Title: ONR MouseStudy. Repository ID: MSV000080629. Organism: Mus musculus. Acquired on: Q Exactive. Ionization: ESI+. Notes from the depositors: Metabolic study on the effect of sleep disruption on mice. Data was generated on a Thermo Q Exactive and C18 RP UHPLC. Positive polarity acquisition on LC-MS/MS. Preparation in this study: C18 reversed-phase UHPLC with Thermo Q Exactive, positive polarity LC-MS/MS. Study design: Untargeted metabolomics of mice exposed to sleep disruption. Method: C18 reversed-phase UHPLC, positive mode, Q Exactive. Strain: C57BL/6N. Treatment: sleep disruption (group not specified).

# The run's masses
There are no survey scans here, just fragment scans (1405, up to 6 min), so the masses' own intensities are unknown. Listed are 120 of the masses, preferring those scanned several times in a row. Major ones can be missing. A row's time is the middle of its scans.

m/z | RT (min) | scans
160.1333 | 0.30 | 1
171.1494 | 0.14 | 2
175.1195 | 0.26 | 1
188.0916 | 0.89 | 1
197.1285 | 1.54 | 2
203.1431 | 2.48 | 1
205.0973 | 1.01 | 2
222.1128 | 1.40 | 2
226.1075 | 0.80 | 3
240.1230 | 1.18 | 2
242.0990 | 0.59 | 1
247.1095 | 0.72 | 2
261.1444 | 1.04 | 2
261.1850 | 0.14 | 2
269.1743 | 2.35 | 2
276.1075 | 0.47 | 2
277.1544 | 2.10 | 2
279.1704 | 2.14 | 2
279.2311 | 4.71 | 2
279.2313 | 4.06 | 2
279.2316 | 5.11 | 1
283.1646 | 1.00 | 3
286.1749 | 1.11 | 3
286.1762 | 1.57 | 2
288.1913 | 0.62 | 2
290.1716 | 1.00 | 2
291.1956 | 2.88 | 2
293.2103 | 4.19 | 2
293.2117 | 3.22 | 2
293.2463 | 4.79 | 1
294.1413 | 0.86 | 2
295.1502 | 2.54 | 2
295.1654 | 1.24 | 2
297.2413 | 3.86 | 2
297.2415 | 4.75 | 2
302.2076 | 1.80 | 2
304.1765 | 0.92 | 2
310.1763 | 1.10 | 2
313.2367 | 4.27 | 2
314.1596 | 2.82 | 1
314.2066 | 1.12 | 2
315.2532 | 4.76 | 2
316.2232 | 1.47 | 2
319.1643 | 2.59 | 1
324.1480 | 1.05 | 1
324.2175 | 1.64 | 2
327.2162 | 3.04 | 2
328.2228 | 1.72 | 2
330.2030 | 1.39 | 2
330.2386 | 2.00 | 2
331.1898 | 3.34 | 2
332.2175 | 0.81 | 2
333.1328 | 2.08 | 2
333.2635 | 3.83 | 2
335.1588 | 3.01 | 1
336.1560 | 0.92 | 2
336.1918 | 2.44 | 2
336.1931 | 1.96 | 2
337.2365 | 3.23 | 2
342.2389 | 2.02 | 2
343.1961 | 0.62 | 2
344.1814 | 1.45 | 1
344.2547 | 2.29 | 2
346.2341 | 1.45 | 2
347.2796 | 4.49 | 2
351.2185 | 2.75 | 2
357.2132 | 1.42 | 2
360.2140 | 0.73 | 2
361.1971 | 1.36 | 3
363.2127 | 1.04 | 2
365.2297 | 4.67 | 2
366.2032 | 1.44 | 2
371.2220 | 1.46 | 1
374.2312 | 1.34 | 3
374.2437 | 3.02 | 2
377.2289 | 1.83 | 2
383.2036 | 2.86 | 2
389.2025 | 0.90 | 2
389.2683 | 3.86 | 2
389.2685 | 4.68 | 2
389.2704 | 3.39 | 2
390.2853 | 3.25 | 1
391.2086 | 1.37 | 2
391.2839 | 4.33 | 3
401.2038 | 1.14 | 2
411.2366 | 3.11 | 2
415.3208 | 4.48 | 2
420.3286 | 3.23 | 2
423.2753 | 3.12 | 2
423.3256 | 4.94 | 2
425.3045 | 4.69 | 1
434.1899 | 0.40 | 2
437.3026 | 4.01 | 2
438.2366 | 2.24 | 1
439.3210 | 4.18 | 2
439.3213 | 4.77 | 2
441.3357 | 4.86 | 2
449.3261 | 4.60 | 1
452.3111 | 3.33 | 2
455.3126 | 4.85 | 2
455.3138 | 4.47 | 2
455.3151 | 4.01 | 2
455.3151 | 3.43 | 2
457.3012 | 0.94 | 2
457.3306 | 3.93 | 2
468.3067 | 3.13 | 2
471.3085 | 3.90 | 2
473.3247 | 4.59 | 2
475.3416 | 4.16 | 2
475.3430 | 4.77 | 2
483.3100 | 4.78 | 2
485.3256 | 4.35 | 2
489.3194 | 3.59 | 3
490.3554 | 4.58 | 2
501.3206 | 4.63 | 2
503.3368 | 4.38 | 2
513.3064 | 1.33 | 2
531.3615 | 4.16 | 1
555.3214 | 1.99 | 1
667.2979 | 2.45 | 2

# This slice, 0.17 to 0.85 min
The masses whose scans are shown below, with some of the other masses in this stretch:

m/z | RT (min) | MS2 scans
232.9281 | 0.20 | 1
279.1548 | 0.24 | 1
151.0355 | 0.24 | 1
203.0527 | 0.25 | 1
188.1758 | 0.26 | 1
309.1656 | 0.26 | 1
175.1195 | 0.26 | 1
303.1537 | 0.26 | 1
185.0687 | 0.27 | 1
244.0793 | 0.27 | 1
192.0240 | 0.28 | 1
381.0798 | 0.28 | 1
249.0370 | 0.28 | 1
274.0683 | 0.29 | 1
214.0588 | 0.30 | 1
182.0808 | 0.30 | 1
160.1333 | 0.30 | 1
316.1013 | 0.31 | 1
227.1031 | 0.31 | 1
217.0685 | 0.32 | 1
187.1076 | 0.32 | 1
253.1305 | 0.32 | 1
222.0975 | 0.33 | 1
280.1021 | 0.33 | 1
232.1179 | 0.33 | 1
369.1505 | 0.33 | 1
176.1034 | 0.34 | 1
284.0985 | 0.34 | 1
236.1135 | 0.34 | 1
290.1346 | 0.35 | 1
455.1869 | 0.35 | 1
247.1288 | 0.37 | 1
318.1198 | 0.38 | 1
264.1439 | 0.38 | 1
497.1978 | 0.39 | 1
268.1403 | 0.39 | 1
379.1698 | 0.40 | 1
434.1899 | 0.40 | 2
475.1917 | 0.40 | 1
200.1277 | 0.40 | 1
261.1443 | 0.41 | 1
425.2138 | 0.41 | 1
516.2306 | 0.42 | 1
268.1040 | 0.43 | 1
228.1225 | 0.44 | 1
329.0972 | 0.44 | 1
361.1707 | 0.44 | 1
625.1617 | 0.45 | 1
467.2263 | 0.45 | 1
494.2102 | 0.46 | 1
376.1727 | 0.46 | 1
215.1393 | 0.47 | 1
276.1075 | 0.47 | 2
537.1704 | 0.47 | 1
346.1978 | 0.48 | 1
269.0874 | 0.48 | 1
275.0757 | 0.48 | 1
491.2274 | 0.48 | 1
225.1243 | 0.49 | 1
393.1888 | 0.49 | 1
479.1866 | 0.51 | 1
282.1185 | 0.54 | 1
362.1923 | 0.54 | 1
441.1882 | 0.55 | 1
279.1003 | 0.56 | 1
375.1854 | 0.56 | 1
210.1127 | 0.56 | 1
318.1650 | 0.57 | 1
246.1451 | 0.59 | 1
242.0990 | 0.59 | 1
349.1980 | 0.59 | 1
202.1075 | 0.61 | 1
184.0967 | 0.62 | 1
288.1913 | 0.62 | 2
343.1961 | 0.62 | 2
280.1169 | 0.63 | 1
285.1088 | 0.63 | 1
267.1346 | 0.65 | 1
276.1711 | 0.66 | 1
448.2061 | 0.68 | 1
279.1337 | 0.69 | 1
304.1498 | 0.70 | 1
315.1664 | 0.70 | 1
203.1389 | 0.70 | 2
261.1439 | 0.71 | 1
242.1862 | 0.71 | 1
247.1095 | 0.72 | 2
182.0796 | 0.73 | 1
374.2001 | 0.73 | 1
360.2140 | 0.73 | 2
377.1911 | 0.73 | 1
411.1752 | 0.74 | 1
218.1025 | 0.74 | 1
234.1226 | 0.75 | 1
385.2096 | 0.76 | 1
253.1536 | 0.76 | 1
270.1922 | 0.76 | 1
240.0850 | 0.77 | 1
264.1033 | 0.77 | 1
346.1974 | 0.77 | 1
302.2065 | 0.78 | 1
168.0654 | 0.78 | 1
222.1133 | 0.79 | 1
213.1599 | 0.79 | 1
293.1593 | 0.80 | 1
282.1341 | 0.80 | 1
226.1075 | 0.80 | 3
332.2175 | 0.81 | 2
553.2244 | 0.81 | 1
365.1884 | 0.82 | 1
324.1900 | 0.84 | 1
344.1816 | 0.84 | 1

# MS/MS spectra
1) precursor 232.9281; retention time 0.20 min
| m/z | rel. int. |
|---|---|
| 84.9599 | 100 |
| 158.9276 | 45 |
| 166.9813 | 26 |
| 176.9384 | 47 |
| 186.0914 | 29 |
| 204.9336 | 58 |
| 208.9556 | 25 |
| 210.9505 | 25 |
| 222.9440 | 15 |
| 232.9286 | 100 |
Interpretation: Likely inorganic or metal-containing ion. (p = 0.80)

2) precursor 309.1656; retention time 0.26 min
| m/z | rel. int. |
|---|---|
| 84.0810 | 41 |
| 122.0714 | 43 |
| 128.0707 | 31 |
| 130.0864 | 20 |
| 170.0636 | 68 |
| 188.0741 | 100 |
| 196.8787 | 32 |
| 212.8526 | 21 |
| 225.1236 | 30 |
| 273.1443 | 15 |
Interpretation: Tentative composition C12H25N2O7+. A better scan would help confirm this. Much of the strong signal is not assigned to this ion.

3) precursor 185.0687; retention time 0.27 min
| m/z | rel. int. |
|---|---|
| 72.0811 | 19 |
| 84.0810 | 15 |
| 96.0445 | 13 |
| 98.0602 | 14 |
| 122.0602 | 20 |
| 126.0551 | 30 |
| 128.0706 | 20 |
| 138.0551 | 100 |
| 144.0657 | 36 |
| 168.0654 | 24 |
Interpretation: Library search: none. Formula: undetermined. Fragments with one fitting formula: 144.0657 C6H10NO3+, 72.0811 C4H10N+.

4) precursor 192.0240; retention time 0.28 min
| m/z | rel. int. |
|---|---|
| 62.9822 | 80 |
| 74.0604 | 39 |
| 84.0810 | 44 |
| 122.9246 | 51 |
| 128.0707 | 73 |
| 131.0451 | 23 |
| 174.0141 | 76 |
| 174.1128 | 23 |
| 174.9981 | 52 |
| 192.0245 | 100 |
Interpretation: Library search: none. Formula: undetermined. Precursor loses NH3 to 174.9981, H2O to 174.0141, C5H7NO3 to 62.9822.

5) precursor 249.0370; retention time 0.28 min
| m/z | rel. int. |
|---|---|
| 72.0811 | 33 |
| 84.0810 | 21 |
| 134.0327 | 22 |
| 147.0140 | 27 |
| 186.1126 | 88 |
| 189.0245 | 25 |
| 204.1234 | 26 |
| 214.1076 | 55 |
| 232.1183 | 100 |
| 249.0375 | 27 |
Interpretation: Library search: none. Formula: undetermined. Fragments with one fitting formula: 72.0811 C4H10N+.

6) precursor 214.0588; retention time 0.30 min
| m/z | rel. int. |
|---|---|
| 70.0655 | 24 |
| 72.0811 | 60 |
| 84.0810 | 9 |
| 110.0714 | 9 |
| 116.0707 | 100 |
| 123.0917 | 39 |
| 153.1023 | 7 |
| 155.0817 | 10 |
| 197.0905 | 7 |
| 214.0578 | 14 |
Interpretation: Tentative composition C6H13KN3O3+. (p = 0.76).
Chance of each structure for C6H13N3O3 [M+K]+: Citrulline, NC(=O)NCCCC(N)C(=O)O 0.27; other 0.73
Peak formulas, by exact mass: 70.0655 C4H8N+; 72.0811 C4H10N+; 84.0810 C5H10N+; 110.0714 C5H8N3+; 116.0707 C5H10NO2+ (loss of CH3KN2O); 214.0578 C6H13KN3O3+ precursor

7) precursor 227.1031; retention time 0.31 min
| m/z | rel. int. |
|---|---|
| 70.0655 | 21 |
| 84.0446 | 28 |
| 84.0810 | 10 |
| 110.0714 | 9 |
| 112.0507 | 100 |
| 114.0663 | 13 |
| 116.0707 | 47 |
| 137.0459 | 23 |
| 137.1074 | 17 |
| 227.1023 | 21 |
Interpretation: Ion C10H15N2O4+, likely [M+H]+ of C10H14N2O4; structure open.

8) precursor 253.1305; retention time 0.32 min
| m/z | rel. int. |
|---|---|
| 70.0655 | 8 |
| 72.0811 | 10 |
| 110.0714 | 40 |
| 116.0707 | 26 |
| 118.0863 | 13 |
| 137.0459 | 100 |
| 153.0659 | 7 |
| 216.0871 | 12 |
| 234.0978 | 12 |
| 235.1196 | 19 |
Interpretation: Tentative composition C11H17N4O3+. (p = 0.70). Likely class: Carboxylic acids and derivatives.
Chance of each structure for C11H16N4O3 [M+H]+: Histidylproline, NC(Cc1c[nH]cn1)C(=O)N1CCCC1C(=O)O 0.21; other 0.79
Peak formulas, by exact mass: 70.0655 C4H8N+; 72.0811 C4H10N+; 110.0714 C5H8N3+; 116.0707 C5H10NO2+; 118.0863 C5H12NO2+; 137.0459 C5H5N4O+; 153.0659 C7H9N2O2+; 235.1196 C11H15N4O2+ (loss of H2O)

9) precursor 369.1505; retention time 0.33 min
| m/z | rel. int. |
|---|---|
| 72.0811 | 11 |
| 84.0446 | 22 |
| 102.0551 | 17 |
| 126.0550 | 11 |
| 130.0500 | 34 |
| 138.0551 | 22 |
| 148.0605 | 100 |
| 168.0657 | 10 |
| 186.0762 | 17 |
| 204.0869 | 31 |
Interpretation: Ion C13H25N2O10+, likely [M+NH4]+ of C13H21NO10; structure open. This ion alone may not settle the call. (p = 0.75).
Peak formulas, by exact mass: 72.0811 C4H10N+; 84.0446 C4H6NO+; 102.0551 C4H8NO2+; 126.0550 C6H8NO2+; 130.0500 C5H8NO3+; 138.0551 C7H8NO2+; 148.0605 C5H10NO4+; 168.0657 C8H10NO3+; 186.0762 C8H12NO4+; 204.0869 C8H14NO5+

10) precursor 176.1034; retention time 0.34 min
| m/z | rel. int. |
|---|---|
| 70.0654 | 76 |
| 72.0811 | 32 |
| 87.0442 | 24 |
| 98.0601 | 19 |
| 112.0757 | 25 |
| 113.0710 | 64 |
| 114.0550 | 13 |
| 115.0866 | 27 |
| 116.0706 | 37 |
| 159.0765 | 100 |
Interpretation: Level 3: C6H13N3O3 | [M+H]+ | Citrulline or isomer | C(CNC(N)=O)CC(N)C(=O)O. Belongs to Organic acids and derivatives > Carboxylic acids and derivatives.
Peak formulas, by exact mass: 70.0654 C4H8N+; 113.0710 C5H9N2O+ (loss of CH5NO2); 114.0550 C5H8NO2+ (loss of CH6N2O); 115.0866 C5H11N2O+ (loss of CH3NO2); 116.0706 C5H10NO2+ (loss of CH4N2O); 159.0765 C6H11N2O3+ (loss of NH3)

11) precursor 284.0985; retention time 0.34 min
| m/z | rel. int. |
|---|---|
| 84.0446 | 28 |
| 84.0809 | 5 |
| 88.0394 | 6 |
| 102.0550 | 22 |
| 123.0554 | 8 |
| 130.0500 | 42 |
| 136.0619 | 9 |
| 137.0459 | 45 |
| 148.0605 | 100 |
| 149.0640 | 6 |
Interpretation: [M+H]+ of C10H13N5O5; best candidate, uncertain: Guanosine, Nc1nc2c(ncn2C2OC(CO)C(O)C2O)c(=O)[nH]1. A better scan would help confirm this. (p = 0.55).
Chance of each structure for C10H13N5O5 [M+H]+: Guanosine, Nc1nc2c(ncn2C2OC(CO)C(O)C2O)c(=O)[nH]1 0.55; other 0.45
Peak formulas, by exact mass: 84.0446 C4H6NO+; 84.0809 C5H10N+; 88.0394 C3H6NO2+; 102.0550 C4H8NO2+; 123.0554 C6H7N2O+; 130.0500 C5H8NO3+; 136.0619 C5H6N5+; 137.0459 C5H5N4O+; 148.0605 C5H10NO4+

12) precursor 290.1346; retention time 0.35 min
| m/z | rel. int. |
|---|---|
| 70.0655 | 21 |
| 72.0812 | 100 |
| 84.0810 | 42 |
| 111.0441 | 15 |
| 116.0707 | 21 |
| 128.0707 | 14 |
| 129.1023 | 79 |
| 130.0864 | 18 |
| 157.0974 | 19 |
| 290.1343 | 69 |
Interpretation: Tentative composition C11H20N3O6+. (p = 0.63).
Peak formulas, by exact mass: 70.0655 C4H8N+; 72.0812 C4H10N+; 84.0810 C5H10N+; 111.0441 C6H7O2+; 116.0707 C5H10NO2+; 128.0707 C6H10NO2+; 129.1023 C6H13N2O+; 130.0864 C6H12NO2+; 157.0974 C7H13N2O2+; 290.1343 C11H20N3O6+ precursor

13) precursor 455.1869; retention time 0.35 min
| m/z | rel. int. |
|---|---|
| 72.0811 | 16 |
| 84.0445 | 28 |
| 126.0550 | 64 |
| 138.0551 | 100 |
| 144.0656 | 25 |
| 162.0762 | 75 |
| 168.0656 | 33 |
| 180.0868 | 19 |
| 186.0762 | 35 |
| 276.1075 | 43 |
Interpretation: [M+H]+ of C17H30N2O12; probably (NAG)(MUR)-None, CC(=O)NC1C(OC2C(CO)OC(O)C(N)C2OC(C)C(=O)O)OC(CO)C(O)C1O or a near isomer. (p = 0.90). Likely class: Organooxygen compounds.
Peak formulas, by exact mass: 72.0811 C4H10N+; 84.0445 C4H6NO+; 126.0550 C6H8NO2+; 138.0551 C7H8NO2+; 144.0656 C6H10NO3+; 162.0762 C6H12NO4+; 168.0656 C8H10NO3+; 180.0868 C6H14NO5+; 186.0762 C8H12NO4+; 276.1075 C11H18NO7+

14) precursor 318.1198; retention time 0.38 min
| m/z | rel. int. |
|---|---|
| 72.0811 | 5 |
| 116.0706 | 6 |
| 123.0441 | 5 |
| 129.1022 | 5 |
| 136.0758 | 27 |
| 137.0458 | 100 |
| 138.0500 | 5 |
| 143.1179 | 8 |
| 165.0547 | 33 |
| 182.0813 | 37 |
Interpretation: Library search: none. Formula: undetermined. Fragments with one fitting formula: 116.0706 C5H10NO2+, 72.0811 C4H10N+.

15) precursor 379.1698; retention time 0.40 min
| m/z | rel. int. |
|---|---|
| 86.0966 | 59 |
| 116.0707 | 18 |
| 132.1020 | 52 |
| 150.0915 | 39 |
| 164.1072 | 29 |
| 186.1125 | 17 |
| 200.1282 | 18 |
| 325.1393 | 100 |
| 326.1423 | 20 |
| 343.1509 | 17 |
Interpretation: Ion C15H27N2O9+, likely [M+H]+ of C15H26N2O9; structure open. (p = 0.80).
Chance of each structure for C15H26N2O9 [M+H]+: CC(C)C(NCC1(O)OCC(O)C1O)C(=O)NC(CCC(=O)O)C(=O)O (in silico) 0.17; other 0.83
Peak formulas, by exact mass: 86.0966 C5H12N+; 116.0707 C5H10NO2+; 132.1020 C6H14NO2+; 150.0915 C9H12NO+; 164.1072 C10H14NO+; 186.1125 C9H16NO3+; 200.1282 C10H18NO3+; 325.1393 C15H21N2O6+ (loss of 3 H2O); 343.1509 C15H23N2O7+ (loss of 2 H2O)

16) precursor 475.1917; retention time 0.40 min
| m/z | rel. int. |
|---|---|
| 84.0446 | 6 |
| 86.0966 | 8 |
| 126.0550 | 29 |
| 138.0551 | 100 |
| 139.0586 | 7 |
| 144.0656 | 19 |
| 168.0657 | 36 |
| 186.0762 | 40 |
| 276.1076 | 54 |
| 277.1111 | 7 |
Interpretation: Tentative composition C19H28N6NaO7+. This ion alone may not settle the call. (p = 0.72).
Peak formulas, by exact mass: 84.0446 C4H6NO+; 86.0966 C5H12N+; 126.0550 C6H8NO2+; 138.0551 C7H8NO2+; 144.0656 C6H10NO3+; 168.0657 C8H10NO3+

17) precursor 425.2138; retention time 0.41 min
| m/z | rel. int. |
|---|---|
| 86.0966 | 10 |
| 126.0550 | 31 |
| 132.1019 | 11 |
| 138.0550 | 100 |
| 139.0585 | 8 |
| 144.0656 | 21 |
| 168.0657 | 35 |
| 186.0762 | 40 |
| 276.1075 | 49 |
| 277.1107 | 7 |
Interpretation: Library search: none. Formula: undetermined. Fragments with one fitting formula: 144.0656 C6H10NO3+, 86.0966 C5H12N+.

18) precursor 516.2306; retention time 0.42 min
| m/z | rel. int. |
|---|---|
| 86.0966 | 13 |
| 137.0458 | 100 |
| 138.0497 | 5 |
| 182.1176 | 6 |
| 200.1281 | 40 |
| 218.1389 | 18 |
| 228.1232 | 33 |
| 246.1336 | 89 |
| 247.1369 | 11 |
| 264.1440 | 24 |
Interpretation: Tentative composition C20H38NO14+. A better scan would help confirm this. (p = 0.73).
Peak formulas, by exact mass: 86.0966 C5H12N+; 182.1176 C10H16NO2+; 200.1281 C10H18NO3+; 218.1389 C10H20NO4+; 228.1232 C11H18NO4+; 246.1336 C11H20NO5+; 264.1440 C11H22NO6+

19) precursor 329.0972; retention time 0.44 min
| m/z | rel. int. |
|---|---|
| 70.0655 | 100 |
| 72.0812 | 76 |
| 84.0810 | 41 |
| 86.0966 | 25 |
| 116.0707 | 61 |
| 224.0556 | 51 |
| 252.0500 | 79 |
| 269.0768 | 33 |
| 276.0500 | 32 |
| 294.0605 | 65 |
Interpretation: Tentative composition C13H17N2O8+. (p = 0.53).
Peak formulas, by exact mass: 70.0655 C4H8N+; 72.0812 C4H10N+; 84.0810 C5H10N+; 86.0966 C5H12N+; 116.0707 C5H10NO2+; 224.0556 C10H10NO5+; 252.0500 C11H10NO6+ (loss of C2H7NO2); 269.0768 C11H13N2O6+ (loss of C2H4O2); 276.0500 C13H10NO6+ (loss of 2 H2O + NH3); 294.0605 C13H12NO7+ (loss of H2O + NH3)

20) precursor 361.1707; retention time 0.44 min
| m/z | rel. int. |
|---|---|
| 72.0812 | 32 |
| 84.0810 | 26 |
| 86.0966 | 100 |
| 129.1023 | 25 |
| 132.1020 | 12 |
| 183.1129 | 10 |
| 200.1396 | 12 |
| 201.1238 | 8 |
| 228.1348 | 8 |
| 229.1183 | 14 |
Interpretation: Ion C14H25N4O7+, likely [M+H]+ of C14H24N4O7; structure open. (p = 0.95). Likely class: Polypeptides.
Chance of each structure for C14H24N4O7 [M+H]+: Leu-Asn-Asp, CC(C)CC(N)C(=O)NC(CC(N)=O)C(=O)NC(CC(=O)O)C(=O)O 0.11; Ile-Asn-Asp, CCC(C)C(N)C(=O)NC(CC(N)=O)C(=O)NC(CC(=O)O)C(=O)O 0.06; other 0.83
Peak formulas, by exact mass: 72.0812 C4H10N+; 84.0810 C5H10N+; 86.0966 C5H12N+; 129.1023 C6H13N2O+; 132.1020 C6H14NO2+; 183.1129 C9H15N2O2+; 200.1396 C9H18N3O2+; 201.1238 C9H17N2O3+; 228.1348 C10H18N3O3+; 229.1183 C10H17N2O4+

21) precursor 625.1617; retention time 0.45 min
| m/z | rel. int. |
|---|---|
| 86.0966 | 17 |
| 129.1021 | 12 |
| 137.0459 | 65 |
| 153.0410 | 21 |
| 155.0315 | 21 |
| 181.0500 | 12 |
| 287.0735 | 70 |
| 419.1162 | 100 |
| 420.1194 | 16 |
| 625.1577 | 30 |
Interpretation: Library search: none. Formula: undetermined. Fragments with one fitting formula: 86.0966 C5H12N+. Possible markers: 86.0966 (leucine or isoleucine immonium).

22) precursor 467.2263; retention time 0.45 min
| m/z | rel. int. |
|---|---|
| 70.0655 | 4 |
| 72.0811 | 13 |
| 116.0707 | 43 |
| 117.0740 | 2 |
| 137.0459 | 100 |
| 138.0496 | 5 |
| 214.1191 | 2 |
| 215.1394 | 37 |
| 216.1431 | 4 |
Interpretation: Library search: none. Formula: undetermined. Fragments with one fitting formula: 116.0707 C5H10NO2+, 72.0811 C4H10N+.

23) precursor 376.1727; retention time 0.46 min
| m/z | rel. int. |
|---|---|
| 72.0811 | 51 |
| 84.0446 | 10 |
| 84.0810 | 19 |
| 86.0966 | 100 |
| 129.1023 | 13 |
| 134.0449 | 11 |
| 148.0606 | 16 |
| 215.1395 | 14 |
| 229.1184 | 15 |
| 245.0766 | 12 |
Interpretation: [M+H]+ of C15H25N3O8; a weak lead is Ile-Glu-Asp, CCC(C)C(N)C(=O)NC(CCC(=O)O)C(=O)NC(CC(=O)O)C(=O)O or something close to it. (p = 0.52). Likely class: Polypeptides.
Chance of each structure for C15H25N3O8 [M+H]+: Ile-Glu-Asp, CCC(C)C(N)C(=O)NC(CCC(=O)O)C(=O)NC(CC(=O)O)C(=O)O 0.33; Leu-Glu-Asp, CC(C)CC(N)C(=O)NC(CCC(=O)O)C(=O)NC(CC(=O)O)C(=O)O 0.05; other 0.62
Peak formulas, by exact mass: 72.0811 C4H10N+; 84.0446 C4H6NO+; 84.0810 C5H10N+; 86.0966 C5H12N+; 129.1023 C6H13N2O+; 134.0449 C4H8NO4+; 148.0606 C5H10NO4+; 215.1395 C10H19N2O3+; 229.1184 C10H17N2O4+; 245.0766 C9H13N2O6+

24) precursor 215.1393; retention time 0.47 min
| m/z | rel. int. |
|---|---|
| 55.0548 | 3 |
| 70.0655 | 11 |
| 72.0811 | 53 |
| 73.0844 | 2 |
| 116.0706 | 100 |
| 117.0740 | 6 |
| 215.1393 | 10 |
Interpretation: Valylproline, C10H18N2O3, [M+H]+, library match (level 2). SMILES CC(C)C(N)C(=O)N1CCCC1C(=O)O. Belongs to Organic acids and derivatives > Carboxylic acids and derivatives.
Peak formulas, by exact mass: 55.0548 C4H7+; 70.0655 C4H8N+ pyrrolinium (proline/pyrrolidine immonium); 72.0811 C4H10N+ valine immonium; 116.0706 C5H10NO2+ from *N1CCCC1C(=O)O; 215.1393 C10H19N2O3+ precursor

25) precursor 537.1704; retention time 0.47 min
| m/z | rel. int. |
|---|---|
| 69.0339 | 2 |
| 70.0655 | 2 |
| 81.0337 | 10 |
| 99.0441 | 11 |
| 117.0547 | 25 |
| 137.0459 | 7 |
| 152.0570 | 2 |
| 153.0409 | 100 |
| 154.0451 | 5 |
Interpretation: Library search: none. Formula: undetermined. Fragments with one fitting formula: 117.0547 C5H9O3+, 81.0337 C5H5O+.

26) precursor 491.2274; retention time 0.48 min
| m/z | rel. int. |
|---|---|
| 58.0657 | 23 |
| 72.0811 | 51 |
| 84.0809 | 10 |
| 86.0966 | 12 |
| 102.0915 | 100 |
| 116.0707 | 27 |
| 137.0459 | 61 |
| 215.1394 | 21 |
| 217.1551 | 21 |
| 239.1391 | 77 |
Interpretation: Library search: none. Formula: undetermined. Fragments with one fitting formula: 116.0707 C5H10NO2+, 86.0966 C5H12N+, 84.0809 C5H10N+, 72.0811 C4H10N+, 58.0657 C3H8N+.

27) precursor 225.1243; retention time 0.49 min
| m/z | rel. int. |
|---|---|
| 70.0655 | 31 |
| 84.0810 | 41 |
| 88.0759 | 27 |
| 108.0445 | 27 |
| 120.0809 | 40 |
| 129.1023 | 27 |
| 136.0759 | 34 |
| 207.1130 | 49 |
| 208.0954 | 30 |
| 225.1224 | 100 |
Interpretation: Tentative composition C11H17N2O3+. (p = 0.53).
Peak formulas, by exact mass: 70.0655 C4H8N+; 84.0810 C5H10N+; 88.0759 C4H10NO+; 108.0445 C6H6NO+; 120.0809 C8H10N+; 129.1023 C6H13N2O+ (loss of C5H4O2); 136.0759 C8H10NO+ (loss of C3H7NO2); 207.1130 C11H15N2O2+ (loss of H2O); 225.1224 C11H17N2O3+ precursor

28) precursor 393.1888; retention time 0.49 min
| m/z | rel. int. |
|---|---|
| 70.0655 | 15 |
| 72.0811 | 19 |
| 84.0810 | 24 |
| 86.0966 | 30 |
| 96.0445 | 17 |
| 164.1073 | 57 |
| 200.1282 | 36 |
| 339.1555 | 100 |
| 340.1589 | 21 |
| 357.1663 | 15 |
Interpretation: Ion C16H29N2O9+, likely [M+H]+ of C16H28N2O9; structure open. (p = 0.76).
Peak formulas, by exact mass: 70.0655 C4H8N+; 72.0811 C4H10N+; 84.0810 C5H10N+; 86.0966 C5H12N+; 96.0445 C5H6NO+; 164.1073 C10H14NO+; 200.1282 C10H18NO3+; 339.1555 C16H23N2O6+ (loss of 3 H2O); 357.1663 C16H25N2O7+ (loss of 2 H2O)

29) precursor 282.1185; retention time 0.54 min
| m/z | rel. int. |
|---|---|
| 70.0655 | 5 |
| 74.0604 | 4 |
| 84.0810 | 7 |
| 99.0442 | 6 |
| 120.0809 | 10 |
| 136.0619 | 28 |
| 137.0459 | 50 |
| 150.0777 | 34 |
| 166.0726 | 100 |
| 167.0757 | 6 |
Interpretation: Ion C11H16N5O4+, likely [M+H]+ of C11H15N5O4; structure open. (p = 0.82). Likely class: Purine nucleosides.
Peak formulas, by exact mass: 70.0655 C4H8N+; 74.0604 C3H8NO+; 84.0810 C5H10N+; 99.0442 C5H7O2+; 120.0809 C8H10N+; 136.0619 C5H6N5+; 137.0459 C5H5N4O+; 150.0777 C6H8N5+; 166.0726 C6H8N5O+

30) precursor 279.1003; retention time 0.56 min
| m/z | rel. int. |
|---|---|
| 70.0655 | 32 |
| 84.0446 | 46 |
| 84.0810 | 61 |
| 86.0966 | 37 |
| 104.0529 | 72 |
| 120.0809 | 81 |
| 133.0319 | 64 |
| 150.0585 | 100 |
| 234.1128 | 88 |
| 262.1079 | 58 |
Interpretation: [M+H]+ of C10H18N2O5S; probably gamma-Glutamylmethionine, CSCCC(NC(=O)CCC(N)C(=O)O)C(=O)O or a near isomer. (p = 0.73). Likely class: Carboxylic acids and derivatives.
Chance of each structure for C10H18N2O5S [M+H]+: gamma-Glutamylmethionine, CSCCC(NC(=O)CCC(N)C(=O)O)C(=O)O 0.26; other 0.74
Peak formulas, by exact mass: 70.0655 C4H8N+; 84.0446 C4H6NO+; 84.0810 C5H10N+; 86.0966 C5H12N+; 104.0529 C4H10NS+; 120.0809 C8H10N+; 133.0319 C5H9O2S+; 150.0585 C5H12NO2S+

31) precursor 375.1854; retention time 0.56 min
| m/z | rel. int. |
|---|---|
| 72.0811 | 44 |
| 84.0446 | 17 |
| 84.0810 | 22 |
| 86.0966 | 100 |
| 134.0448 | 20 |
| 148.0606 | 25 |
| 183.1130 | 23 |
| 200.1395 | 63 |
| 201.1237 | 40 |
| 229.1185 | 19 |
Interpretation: Tentative composition C15H27N4O7+. (p = 0.52).
Peak formulas, by exact mass: 72.0811 C4H10N+; 84.0446 C4H6NO+; 84.0810 C5H10N+; 86.0966 C5H12N+; 134.0448 C4H8NO4+; 148.0606 C5H10NO4+; 183.1130 C9H15N2O2+; 200.1395 C9H18N3O2+; 201.1237 C9H17N2O3+; 229.1185 C10H17N2O4+

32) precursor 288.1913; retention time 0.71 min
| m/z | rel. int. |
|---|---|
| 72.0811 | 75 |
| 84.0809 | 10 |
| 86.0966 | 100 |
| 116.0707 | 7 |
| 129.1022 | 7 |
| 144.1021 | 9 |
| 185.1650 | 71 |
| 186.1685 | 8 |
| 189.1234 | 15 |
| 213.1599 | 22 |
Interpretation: [M+H]+ of C13H25N3O4; a weak lead is Ile-Val-Gly, CCC(C)C(N)C(=O)NC(C(=O)NCC(=O)O)C(C)C or something close to it. (p = 0.51). Likely class: Polypeptides.
Chance of each structure for C13H25N3O4 [M+H]+: Ile-Val-Gly, CCC(C)C(N)C(=O)NC(C(=O)NCC(=O)O)C(C)C 0.43; Val-Ile-Gly, CCC(C)C(NC(=O)C(N)C(C)C)C(=O)NCC(=O)O 0.04; other 0.53
Peak formulas, by exact mass: 72.0811 C4H10N+; 84.0809 C5H10N+; 86.0966 C5H12N+; 116.0707 C5H10NO2+; 129.1022 C6H13N2O+; 144.1021 C7H14NO2+; 185.1650 C10H21N2O+; 189.1234 C8H17N2O3+ (loss of C5H9NO); 213.1599 C11H21N2O2+ (loss of C2H5NO2)

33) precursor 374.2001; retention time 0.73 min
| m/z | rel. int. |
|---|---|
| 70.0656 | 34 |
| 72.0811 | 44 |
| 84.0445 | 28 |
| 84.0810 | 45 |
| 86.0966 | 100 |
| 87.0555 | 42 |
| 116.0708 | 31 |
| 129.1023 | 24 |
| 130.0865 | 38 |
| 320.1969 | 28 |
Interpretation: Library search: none. Formula: undetermined. Fragments with one fitting formula: 130.0865 C6H12NO2+, 116.0708 C5H10NO2+, 87.0555 C3H7N2O+, 86.0966 C5H12N+, 84.0810 C5H10N+, 84.0445 C4H6NO+, 72.0811 C4H10N+, 70.0656 C4H8N+. Possible markers: 86.0966 (leucine or isoleucine immonium), 84.0810 (lysine or pipecolate immonium), 84.0445 (glutamate or glutamine fragment).

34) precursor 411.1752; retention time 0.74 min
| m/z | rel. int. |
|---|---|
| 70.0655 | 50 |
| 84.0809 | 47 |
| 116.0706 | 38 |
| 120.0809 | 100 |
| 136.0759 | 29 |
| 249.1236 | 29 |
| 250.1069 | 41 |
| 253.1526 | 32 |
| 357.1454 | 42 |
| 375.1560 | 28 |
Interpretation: Tentative composition C19H27N2O8+. A better scan would help confirm this. (p = 0.71).
Chance of each structure for C19H26N2O8 [M+H]+: O=C(O)C1CCCN1C(=O)C(Cc1ccc(O)cc1)NCC1(O)OCC(O)C1O (in silico) 0.11; other 0.89
Peak formulas, by exact mass: 70.0655 C4H8N+; 84.0809 C5H10N+; 116.0706 C5H10NO2+; 120.0809 C8H10N+; 136.0759 C8H10NO+; 249.1236 C13H17N2O3+; 250.1069 C13H16NO4+; 357.1454 C19H21N2O5+ (loss of 3 H2O); 375.1560 C19H23N2O6+ (loss of 2 H2O)

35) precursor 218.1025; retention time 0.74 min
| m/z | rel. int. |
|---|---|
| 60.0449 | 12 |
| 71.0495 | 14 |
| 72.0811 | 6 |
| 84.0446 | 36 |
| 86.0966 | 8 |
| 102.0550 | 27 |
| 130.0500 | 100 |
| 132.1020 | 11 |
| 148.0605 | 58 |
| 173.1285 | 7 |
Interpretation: Ion C9H16NO5+, likely [M+H]+ of C9H15NO5; structure open. (p = 0.97). Likely class: Carboxylic acids and derivatives.
Chance of each structure for C9H15NO5 [M+H]+: 2-(butanoylamino)pentanedioic acid, CCCC(=O)NC(CCC(=O)O)C(=O)O 0.43; other 0.57
Peak formulas, by exact mass: 60.0449 C2H6NO+; 71.0495 C4H7O+; 72.0811 C4H10N+; 84.0446 C4H6NO+; 86.0966 C5H12N+; 102.0550 C4H8NO2+; 130.0500 C5H8NO3+ (loss of C4H8O2); 132.1020 C6H14NO2+ (loss of C3H2O3); 148.0605 C5H10NO4+ (loss of C4H6O)

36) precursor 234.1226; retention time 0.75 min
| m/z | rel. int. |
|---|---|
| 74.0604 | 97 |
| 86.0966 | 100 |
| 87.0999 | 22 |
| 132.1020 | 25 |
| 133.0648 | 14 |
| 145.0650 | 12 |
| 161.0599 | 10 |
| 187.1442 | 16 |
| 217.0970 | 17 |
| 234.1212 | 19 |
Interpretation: Ion formula C12H16N3O2+; adduct and structure open. A better scan would help confirm this. (p = 0.95).
Peak formulas, by exact mass: 74.0604 C3H8NO+; 86.0966 C5H12N+; 133.0648 C9H9O+; 145.0650 C10H9O+ (loss of C2H7N3O); 161.0599 C10H9O2+ (loss of C2H7N3); 217.0970 C12H13N2O2+ (loss of NH3); 234.1212 C12H16N3O2+ precursor

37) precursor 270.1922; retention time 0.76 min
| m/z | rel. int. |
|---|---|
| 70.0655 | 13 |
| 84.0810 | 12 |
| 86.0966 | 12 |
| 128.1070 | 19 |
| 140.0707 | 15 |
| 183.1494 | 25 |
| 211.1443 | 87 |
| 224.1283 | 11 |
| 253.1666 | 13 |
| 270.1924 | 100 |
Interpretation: Ion C12H24N5O2+, likely [M+H]+ of C12H23N5O2; structure open. (p = 0.88). Likely class: Carboxylic acids and derivatives.
Chance of each structure for C12H23N5O2 [M+H]+: cyclo(L-Leu-Arg), CC(C)CC1NC(=O)C(CCCNC(=N)N)NC1=O 0.45; CCC(C)C1NC(=O)C(CCCNC(=N)N)NC1=O (in silico) 0.04; other 0.51
Peak formulas, by exact mass: 70.0655 C4H8N+; 84.0810 C5H10N+; 86.0966 C5H12N+; 128.1070 C7H14NO+; 140.0707 C7H10NO2+; 183.1494 C10H19N2O+ (loss of C2H5N3O); 211.1443 C11H19N2O2+ (loss of CH5N3); 253.1666 C12H21N4O2+ (loss of NH3); 270.1924 C12H24N5O2+ precursor

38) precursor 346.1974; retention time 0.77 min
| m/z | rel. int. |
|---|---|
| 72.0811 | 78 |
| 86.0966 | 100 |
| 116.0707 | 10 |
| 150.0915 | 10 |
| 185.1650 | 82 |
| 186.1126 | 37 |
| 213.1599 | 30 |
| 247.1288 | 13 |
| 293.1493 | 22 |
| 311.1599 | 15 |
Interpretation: Ion C15H28N3O6+, likely [M+H]+ of C15H27N3O6; structure open. (p = 1.00). Likely class: Polypeptides.
Chance of each structure for C15H27N3O6 [M+H]+: Val-Leu-Asp, CC(C)CC(NC(=O)C(N)C(C)C)C(=O)NC(CC(=O)O)C(=O)O 0.07; Val-Ile-Asp, CCC(C)C(NC(=O)C(N)C(C)C)C(=O)NC(CC(=O)O)C(=O)O 0.04; other 0.89
Peak formulas, by exact mass: 72.0811 C4H10N+; 86.0966 C5H12N+; 116.0707 C5H10NO2+; 150.0915 C9H12NO+; 185.1650 C10H21N2O+; 186.1126 C9H16NO3+; 213.1599 C11H21N2O2+; 247.1288 C10H19N2O5+ (loss of C5H9NO); 293.1493 C15H21N2O4+ (loss of 2 H2O + NH3); 311.1599 C15H23N2O5+ (loss of H2O + NH3)

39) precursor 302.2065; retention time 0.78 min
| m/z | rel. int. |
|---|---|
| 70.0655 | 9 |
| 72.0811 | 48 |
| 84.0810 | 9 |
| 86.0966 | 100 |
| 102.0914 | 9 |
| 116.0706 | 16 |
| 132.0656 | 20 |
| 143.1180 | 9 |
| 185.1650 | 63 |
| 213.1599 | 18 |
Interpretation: Ion C14H28N3O4+, likely [M+H]+ of C14H27N3O4; structure open. (p = 0.71).
Peak formulas, by exact mass: 70.0655 C4H8N+; 72.0811 C4H10N+; 84.0810 C5H10N+; 86.0966 C5H12N+; 102.0914 C5H12NO+; 116.0706 C5H10NO2+; 132.0656 C5H10NO3+; 143.1180 C7H15N2O+; 185.1650 C10H21N2O+; 213.1599 C11H21N2O2+ (loss of C3H7NO2)

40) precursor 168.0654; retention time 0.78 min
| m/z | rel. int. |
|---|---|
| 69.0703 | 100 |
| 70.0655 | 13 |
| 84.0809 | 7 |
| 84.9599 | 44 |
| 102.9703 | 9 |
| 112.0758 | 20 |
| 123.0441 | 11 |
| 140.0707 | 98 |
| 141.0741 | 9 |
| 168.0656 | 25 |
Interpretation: Ion formula C8H10NO3+; adduct and structure open. (p = 0.99).
Peak formulas, by exact mass: 69.0703 C5H9+ (loss of C3HNO3); 70.0655 C4H8N+ (loss of C4H2O3); 84.0809 C5H10N+ (loss of C3O3); 112.0758 C6H10NO+ (loss of C2O2); 123.0441 C7H7O2+ (loss of CH3NO); 140.0707 C7H10NO2+ (loss of CO); 168.0656 C8H10NO3+ precursor

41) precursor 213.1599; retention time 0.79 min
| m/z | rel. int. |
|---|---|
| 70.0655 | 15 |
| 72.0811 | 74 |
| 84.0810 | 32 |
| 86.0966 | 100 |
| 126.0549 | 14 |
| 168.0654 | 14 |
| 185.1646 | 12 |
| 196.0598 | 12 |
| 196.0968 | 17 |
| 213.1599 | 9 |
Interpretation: Ion formula C11H21N2O2+; adduct and structure open. Possibly formed in the source. (p = 0.98).
Peak formulas, by exact mass: 70.0655 C4H8N+; 72.0811 C4H10N+; 84.0810 C5H10N+; 86.0966 C5H12N+; 126.0549 C6H8NO2+ (loss of C5H13N); 185.1646 C10H21N2O+ (loss of CO); 213.1599 C11H21N2O2+ precursor

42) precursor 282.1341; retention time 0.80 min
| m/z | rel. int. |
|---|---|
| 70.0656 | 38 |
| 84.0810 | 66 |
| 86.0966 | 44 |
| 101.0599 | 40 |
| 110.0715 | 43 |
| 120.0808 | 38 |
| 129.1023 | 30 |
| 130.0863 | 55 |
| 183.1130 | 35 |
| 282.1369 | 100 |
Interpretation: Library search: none. Candidate ion formulas, none certain: C14H20NO5+, score 0.16. Precursor loses C6H10O5 to 120.0808. Fragments with one fitting formula: 120.0808 C8H10N+, 101.0599 C5H9O2+, 86.0966 C5H12N+, 84.0810 C5H10N+, 70.0656 C4H8N+. Possible markers: 120.0808 (phenylalanine immonium), 86.0966 (leucine or isoleucine immonium), 84.0810 (lysine or pipecolate immonium).

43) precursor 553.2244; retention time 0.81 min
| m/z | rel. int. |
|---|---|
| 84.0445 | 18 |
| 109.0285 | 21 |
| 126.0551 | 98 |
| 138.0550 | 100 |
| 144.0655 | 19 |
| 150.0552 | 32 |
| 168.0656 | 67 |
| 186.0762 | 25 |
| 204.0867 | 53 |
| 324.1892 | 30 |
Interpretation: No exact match. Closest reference: (NAG)(DAM)-None, CC(=O)NC1C(OC2C(COC(C)=O)OC(O)C(NC(C)=O)C2OC(C)C(=O)O)OC(CO)C(O)C1O ([M+H]+ 539.2083), shifted by +14.0157 (+CH2). Formula C22H36N2O14, [M+H]+. The scaffold is a hypothesis.
Peak formulas, by exact mass: 126.0551 C6H8NO2+; 138.0550 C7H8NO2+; 144.0655 C6H10NO3+; 150.0552 C8H8NO2+; 168.0656 C8H10NO3+; 186.0762 C8H12NO4+; 204.0867 C8H14NO5+

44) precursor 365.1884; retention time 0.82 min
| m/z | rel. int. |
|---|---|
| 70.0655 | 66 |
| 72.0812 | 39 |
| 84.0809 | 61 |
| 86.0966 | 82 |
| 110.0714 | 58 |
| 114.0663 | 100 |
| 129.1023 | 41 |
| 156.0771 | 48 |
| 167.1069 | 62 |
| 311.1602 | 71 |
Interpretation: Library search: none. Formula: undetermined. Fragments with one fitting formula: 86.0966 C5H12N+, 84.0809 C5H10N+, 72.0812 C4H10N+, 70.0655 C4H8N+. Possible markers: 86.0966 (leucine or isoleucine immonium), 84.0809 (lysine or pipecolate immonium), 70.0655 (proline immonium).

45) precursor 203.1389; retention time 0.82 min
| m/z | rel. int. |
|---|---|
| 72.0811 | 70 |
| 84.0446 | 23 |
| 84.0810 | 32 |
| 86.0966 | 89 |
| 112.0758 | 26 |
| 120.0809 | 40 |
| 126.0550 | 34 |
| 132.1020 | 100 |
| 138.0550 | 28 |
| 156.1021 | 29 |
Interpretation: Ion C9H19N2O3+, likely [M+H]+ of C9H18N2O3; structure open. (p = 0.99).
Chance of each structure for C9H18N2O3 [M+H]+: Ala-Leu, CC(C)CC(NC(=O)C(C)N)C(=O)O 0.15; Ala-Ile, CCC(C)C(NC(=O)C(C)N)C(=O)O 0.05; 2-(3-aminopropanoylamino)-3-methylpentanoic acid, CCC(C)C(NC(=O)CCN)C(=O)O 0.04; other 0.76
Peak formulas, by exact mass: 72.0811 C4H10N+; 84.0446 C4H6NO+; 84.0810 C5H10N+; 86.0966 C5H12N+; 112.0758 C6H10NO+ (loss of C3H9NO2); 120.0809 C8H10N+; 126.0550 C6H8NO2+; 132.1020 C6H14NO2+ (loss of C3H5NO); 156.1021 C8H14NO2+ (loss of CH5NO)

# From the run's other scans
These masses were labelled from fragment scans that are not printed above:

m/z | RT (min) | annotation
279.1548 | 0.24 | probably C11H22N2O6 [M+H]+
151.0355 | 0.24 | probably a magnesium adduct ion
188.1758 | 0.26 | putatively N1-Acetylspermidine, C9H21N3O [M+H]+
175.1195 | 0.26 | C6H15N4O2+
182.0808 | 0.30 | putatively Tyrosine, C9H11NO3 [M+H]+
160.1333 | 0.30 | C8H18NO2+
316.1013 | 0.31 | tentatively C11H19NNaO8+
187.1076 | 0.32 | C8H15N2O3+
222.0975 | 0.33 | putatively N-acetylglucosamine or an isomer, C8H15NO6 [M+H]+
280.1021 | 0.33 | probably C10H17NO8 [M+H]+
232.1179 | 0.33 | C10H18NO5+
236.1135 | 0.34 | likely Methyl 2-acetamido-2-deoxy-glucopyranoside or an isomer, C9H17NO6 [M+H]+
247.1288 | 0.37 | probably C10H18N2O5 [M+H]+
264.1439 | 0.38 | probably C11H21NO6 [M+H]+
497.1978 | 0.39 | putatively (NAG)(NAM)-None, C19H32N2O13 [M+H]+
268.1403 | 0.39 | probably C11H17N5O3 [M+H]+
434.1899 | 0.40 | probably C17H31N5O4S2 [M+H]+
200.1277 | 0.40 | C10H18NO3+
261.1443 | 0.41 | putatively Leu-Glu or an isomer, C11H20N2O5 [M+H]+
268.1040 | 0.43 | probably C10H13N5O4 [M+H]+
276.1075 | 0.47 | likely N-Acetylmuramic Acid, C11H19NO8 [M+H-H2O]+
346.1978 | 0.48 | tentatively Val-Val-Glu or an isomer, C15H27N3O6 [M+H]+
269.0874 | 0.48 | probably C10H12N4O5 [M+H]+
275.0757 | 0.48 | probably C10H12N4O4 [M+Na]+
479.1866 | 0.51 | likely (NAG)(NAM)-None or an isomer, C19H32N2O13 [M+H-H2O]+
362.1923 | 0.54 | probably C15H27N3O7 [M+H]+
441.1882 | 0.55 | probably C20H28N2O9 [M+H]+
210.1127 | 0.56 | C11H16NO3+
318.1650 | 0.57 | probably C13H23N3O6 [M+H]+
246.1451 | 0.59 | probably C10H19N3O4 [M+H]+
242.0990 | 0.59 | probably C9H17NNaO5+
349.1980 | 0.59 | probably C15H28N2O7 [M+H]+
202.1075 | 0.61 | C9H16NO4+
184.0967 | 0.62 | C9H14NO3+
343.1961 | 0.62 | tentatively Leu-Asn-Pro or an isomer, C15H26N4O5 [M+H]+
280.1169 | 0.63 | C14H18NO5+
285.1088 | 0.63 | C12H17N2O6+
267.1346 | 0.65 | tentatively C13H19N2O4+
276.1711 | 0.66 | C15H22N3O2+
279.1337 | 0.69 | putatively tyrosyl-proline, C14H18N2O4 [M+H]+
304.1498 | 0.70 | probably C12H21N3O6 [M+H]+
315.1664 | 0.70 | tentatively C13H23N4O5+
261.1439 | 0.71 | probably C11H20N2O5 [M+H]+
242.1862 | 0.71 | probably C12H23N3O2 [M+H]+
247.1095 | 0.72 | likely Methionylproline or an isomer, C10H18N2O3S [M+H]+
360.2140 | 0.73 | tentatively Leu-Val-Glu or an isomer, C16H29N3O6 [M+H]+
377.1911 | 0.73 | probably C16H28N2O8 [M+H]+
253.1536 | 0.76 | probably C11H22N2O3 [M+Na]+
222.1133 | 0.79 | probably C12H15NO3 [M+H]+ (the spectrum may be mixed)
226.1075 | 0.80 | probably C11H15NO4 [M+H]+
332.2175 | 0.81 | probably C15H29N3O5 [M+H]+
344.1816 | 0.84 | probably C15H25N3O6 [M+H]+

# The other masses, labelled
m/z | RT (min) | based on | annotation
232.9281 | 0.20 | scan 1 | probably an inorganic or metal-containing ion
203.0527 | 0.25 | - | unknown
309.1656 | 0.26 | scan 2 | tentatively C12H25N2O7+ (the spectrum may be mixed)
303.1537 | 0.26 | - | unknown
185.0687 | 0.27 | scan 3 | unknown
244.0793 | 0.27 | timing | probably [M+Na]+ of the molecule that gives 222.0975 (putatively N-acetylglucosamine or an isomer)
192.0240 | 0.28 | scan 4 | unknown
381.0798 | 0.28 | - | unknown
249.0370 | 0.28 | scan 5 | unknown
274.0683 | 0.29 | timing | probably [M+K]+ of the molecule that gives 236.1135 (likely Methyl 2-acetamido-2-deoxy-glucopyranoside or an isomer)
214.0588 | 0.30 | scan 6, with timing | probably [M+K]+ of the molecule that gives 176.1034 (tentatively Citrulline or an isomer)
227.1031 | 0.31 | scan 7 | probably C10H14N2O4 [M+H]+
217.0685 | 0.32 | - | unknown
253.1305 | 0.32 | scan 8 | tentatively C11H17N4O3+
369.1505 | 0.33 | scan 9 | probably C13H21NO10 [M+NH4]+
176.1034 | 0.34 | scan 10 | tentatively Citrulline or an isomer, C6H13N3O3 [M+H]+
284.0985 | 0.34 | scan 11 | tentatively Guanosine, C10H13N5O5 [M+H]+
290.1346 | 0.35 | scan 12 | tentatively C11H20N3O6+
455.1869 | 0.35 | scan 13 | likely (NAG)(MUR)-None or an isomer, C17H30N2O12 [M+H]+
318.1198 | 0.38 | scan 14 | unknown
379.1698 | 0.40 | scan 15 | probably C15H26N2O9 [M+H]+
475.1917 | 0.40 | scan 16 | tentatively C19H28N6NaO7+
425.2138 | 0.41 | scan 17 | unknown
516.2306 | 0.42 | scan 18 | tentatively C20H38NO14+
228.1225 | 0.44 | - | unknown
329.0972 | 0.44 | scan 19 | tentatively C13H17N2O8+
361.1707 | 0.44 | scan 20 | probably C14H24N4O7 [M+H]+
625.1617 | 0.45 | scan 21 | unknown
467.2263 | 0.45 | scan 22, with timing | probably [2M+K]+ of the molecule that gives 215.1393 (putatively Valylproline)
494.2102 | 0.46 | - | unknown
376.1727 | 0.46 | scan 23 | tentatively Ile-Glu-Asp or an isomer, C15H25N3O8 [M+H]+
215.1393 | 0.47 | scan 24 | putatively Valylproline, C10H18N2O3 [M+H]+
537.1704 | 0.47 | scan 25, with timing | probably [2M+H]+ of the molecule that gives 269.0874 (C10H12N4O5)
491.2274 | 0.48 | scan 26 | unknown
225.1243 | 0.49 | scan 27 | tentatively C11H17N2O3+
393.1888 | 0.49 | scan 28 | probably C16H28N2O9 [M+H]+
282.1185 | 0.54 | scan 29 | probably C11H15N5O4 [M+H]+
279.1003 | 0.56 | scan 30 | likely gamma-Glutamylmethionine or an isomer, C10H18N2O5S [M+H]+
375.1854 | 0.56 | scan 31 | tentatively C15H27N4O7+
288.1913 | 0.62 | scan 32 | tentatively Ile-Val-Gly or an isomer, C13H25N3O4 [M+H]+
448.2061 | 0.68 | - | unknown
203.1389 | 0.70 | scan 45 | probably C9H18N2O3 [M+H]+
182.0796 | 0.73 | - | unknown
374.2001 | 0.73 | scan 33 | unknown
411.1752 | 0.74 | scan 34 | tentatively C19H27N2O8+
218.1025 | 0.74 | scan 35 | probably C9H15NO5 [M+H]+
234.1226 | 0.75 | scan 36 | probably C12H16N3O2+
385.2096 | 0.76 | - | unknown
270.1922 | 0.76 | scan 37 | probably C12H23N5O2 [M+H]+
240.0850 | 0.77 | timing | probably [M+Na]+ of the molecule that gives 218.1025 (C9H15NO5)
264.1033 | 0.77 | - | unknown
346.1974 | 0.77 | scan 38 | probably C15H27N3O6 [M+H]+
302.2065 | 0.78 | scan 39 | probably C14H27N3O4 [M+H]+
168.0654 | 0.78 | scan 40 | C8H10NO3+
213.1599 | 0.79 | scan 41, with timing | probably [M+H-H2O]+ of the molecule that gives 253.1536 (C11H22N2O3)
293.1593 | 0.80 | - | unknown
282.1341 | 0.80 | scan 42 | unknown
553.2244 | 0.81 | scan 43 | probably C22H36N2O14 [M+H]+
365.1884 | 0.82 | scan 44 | unknown
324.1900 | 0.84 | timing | probably [M+Na]+ of the molecule that gives 302.2065 (C14H27N3O4)

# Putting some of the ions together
- At 0.33 min, 2 masses probably come from one molecule, putatively N-acetylglucosamine or an isomer (C8H15NO6): 222.0975 [M+H]+ and 244.0793 [M+Na]+.
- At 0.34 min, 2 masses probably come from one molecule, tentatively Citrulline or an isomer (C6H13N3O3): 176.1034 [M+H]+ and 214.0588 [M+K]+.
- At 0.34 min, 2 masses probably come from one molecule, likely Methyl 2-acetamido-2-deoxy-glucopyranoside or an isomer (C9H17NO6): 236.1135 [M+H]+ and 274.0683 [M+K]+.
- At 0.47 min, 2 masses probably come from one molecule, putatively Valylproline (C10H18N2O3): 215.1393 [M+H]+ and 467.2263 [2M+K]+.
- At 0.48 min, 2 masses probably come from one molecule, C10H12N4O5: 269.0874 [M+H]+ and 537.1704 [2M+H]+.
- At 0.74 min, 2 masses probably come from one molecule, C9H15NO5: 218.1025 [M+H]+ and 240.0850 [M+Na]+.
- At 0.76 min, 2 masses probably come from one molecule, C11H22N2O3: 253.1536 [M+Na]+ and 213.1599 [M+H-H2O]+.
- At 0.78 min, 2 masses probably come from one molecule, C14H27N3O4: 302.2065 [M+H]+ and 324.1900 [M+Na]+.